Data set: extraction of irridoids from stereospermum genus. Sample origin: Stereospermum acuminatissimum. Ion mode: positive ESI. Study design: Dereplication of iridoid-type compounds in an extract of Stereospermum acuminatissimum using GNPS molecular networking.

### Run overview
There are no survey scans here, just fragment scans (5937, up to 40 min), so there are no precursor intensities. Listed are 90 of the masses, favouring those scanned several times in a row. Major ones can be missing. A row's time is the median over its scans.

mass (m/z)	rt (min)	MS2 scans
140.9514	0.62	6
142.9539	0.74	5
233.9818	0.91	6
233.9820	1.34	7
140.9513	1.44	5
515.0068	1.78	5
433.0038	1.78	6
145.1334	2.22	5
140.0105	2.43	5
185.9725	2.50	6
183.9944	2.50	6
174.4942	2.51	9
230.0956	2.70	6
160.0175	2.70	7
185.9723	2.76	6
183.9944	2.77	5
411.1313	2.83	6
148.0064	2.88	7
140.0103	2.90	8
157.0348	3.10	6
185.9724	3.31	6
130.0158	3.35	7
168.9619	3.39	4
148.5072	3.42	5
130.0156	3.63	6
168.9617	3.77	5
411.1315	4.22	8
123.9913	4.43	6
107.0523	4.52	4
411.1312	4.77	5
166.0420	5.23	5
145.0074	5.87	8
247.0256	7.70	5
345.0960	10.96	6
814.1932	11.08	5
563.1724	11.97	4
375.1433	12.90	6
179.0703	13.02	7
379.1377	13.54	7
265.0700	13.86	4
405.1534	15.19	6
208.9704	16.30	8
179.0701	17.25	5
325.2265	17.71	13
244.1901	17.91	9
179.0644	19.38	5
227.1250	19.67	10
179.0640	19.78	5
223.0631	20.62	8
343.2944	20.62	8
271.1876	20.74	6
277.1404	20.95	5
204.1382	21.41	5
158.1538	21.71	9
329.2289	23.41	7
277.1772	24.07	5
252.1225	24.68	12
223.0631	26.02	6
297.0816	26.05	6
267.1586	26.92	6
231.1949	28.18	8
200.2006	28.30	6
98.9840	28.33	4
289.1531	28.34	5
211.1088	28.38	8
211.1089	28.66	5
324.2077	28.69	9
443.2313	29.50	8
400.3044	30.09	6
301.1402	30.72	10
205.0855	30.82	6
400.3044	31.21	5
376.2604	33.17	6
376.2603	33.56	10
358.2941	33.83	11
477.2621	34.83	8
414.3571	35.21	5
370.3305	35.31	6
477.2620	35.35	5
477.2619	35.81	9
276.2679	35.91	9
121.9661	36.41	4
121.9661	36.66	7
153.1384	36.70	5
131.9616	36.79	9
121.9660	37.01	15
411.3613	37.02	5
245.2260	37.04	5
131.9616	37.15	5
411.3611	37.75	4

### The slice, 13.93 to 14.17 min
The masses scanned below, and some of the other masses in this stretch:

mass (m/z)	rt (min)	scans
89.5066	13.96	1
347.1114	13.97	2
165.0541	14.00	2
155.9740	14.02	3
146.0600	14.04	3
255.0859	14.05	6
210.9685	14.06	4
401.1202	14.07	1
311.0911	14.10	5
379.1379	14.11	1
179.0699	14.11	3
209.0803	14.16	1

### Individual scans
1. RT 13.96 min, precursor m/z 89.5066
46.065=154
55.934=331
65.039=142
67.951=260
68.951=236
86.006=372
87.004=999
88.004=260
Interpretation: Formula: undetermined. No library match.

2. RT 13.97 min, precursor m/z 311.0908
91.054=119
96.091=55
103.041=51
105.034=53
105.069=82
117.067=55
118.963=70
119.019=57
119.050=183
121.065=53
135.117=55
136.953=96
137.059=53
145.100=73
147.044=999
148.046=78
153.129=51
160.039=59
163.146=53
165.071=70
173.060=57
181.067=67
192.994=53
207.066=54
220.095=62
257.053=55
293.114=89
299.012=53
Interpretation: Peaks explained: 173.060 C11H9O2+, 147.044 C9H7O2+, 119.050 C8H7O+, 91.054 C7H7+. Ion formula C18H15O5+; adduct and structure open.

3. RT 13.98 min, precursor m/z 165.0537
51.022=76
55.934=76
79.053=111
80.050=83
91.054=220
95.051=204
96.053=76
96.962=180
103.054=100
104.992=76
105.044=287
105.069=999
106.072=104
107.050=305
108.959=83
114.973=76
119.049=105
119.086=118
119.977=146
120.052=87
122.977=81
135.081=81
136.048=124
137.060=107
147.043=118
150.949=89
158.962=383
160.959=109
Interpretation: Mass differences fit H2O to 147.043, CO to 137.060, C2H2O3 to 91.054, C3H2O3 to 79.053. Ion formula C9H9O3+; adduct and structure open.

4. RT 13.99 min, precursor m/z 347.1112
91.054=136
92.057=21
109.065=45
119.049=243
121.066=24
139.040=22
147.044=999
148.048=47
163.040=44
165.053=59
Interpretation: Best ion formula, uncertain: C18H19O7+.

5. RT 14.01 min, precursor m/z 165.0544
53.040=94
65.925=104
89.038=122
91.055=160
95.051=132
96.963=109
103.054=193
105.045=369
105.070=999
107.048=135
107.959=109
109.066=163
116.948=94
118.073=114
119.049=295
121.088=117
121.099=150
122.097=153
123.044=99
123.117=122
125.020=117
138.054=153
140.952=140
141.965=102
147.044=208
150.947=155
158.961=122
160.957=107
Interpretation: Mass differences fit H2O to 147.044, CH2O2 to 119.049, C2H2O3 to 91.055. Ion formula C9H9O3+; adduct and structure open.

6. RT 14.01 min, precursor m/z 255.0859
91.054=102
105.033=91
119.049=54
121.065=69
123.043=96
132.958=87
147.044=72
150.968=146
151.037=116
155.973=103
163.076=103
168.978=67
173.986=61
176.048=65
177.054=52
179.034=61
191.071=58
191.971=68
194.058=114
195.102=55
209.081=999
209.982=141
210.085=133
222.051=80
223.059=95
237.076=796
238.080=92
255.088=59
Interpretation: Mass differences fit H2O to 237.076, CH2O2 to 209.081. Small ions: 121.065 C8H9O+, 91.054 C7H7+. Formula candidates: C12H15O6+ 0.92. If right, neutral C12H14O6, [M+H]+. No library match.

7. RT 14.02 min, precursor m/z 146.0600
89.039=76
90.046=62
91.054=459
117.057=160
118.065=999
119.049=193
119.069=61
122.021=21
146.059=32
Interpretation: Peaks explained: 119.049 C8H7O+, 118.065 C8H8N+, 91.054 C7H7+, 89.039 C7H5+. Ion formula C9H8NO+; adduct and structure open.

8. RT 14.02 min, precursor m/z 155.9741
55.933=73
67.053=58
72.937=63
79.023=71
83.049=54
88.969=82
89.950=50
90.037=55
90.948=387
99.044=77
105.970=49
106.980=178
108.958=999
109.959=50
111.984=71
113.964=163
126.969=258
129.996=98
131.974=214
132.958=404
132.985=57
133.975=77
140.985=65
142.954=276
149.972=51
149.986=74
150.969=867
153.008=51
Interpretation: Reads as inorganic or metal-containing ion.

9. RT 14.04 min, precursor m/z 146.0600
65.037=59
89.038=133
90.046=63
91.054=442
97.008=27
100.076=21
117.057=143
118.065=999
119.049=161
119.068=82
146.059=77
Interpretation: Fragments: 118.065 C8H8N+, 91.054 C7H7+. Ion formula C9H8NO+; adduct and structure open.

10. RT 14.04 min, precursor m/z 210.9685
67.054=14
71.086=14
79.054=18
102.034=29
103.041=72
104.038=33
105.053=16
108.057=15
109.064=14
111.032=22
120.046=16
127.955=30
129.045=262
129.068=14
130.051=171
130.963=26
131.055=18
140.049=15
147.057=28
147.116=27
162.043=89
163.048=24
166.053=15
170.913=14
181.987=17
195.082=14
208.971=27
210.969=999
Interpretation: Formula: undetermined. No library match.

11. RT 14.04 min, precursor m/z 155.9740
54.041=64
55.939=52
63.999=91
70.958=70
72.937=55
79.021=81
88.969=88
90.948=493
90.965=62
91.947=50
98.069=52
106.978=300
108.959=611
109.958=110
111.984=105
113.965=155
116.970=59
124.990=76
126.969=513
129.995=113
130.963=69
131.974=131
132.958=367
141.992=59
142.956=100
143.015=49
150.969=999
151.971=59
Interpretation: Reads as inorganic or metal-containing ion.

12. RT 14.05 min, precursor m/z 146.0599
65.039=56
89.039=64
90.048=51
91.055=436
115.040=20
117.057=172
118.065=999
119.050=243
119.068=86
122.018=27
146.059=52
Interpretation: Ion formula C9H8NO+; adduct and structure open.

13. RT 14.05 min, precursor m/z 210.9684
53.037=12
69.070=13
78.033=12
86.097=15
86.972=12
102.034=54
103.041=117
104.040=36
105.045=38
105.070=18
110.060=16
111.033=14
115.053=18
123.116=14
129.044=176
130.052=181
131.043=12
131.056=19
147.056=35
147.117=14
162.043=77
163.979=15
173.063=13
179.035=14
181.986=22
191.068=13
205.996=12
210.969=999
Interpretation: Formula: undetermined. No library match.

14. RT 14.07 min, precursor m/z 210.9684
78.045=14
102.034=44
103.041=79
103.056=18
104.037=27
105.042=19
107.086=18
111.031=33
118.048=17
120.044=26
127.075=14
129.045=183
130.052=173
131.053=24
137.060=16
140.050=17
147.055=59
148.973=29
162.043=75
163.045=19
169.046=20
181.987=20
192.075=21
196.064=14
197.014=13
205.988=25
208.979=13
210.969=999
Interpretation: Formula: undetermined. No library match.

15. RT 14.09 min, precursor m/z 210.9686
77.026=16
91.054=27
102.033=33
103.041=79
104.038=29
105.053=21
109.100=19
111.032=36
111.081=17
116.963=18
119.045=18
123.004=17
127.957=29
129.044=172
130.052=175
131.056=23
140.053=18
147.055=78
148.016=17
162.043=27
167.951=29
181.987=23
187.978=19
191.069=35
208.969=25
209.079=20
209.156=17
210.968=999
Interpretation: Formula: undetermined. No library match.

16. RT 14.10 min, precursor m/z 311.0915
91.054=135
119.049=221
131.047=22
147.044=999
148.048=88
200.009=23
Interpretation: Best ion formula, uncertain: C18H15O5+. This scan alone may not settle the call.

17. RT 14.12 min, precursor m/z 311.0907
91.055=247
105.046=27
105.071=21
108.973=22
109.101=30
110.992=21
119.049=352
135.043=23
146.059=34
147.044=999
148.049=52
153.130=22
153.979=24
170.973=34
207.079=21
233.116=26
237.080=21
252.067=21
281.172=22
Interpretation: Ion formula C18H15O5+; adduct and structure open. This scan alone may not settle the call.

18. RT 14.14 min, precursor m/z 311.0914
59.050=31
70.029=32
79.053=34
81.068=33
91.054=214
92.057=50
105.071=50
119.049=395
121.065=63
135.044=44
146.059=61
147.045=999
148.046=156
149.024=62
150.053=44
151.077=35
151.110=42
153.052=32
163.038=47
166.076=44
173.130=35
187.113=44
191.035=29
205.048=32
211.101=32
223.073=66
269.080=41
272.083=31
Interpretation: Best ion formula, uncertain: C18H15O5+. This scan alone may not settle the call.

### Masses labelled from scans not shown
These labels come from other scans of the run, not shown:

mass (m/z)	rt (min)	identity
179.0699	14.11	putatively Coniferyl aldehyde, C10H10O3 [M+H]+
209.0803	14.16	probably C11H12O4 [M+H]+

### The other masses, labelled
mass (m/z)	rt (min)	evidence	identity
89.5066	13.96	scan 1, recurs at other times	unlabelled (perhaps background, or a peak's tail)
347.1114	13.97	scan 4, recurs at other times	tentatively C18H19O7+ (perhaps background, or a peak's tail)
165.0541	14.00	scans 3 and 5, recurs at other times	probably C9H9O3+ (perhaps background, or a peak's tail)
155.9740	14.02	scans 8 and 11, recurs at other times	probably an inorganic or metal-containing ion (perhaps background, or a peak's tail)
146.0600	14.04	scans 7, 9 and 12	C9H8NO+
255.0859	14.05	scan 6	unlabelled
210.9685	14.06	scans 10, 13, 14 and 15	unlabelled
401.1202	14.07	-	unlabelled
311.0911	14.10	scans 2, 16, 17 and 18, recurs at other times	C18H15O5+ (perhaps background, or a peak's tail)
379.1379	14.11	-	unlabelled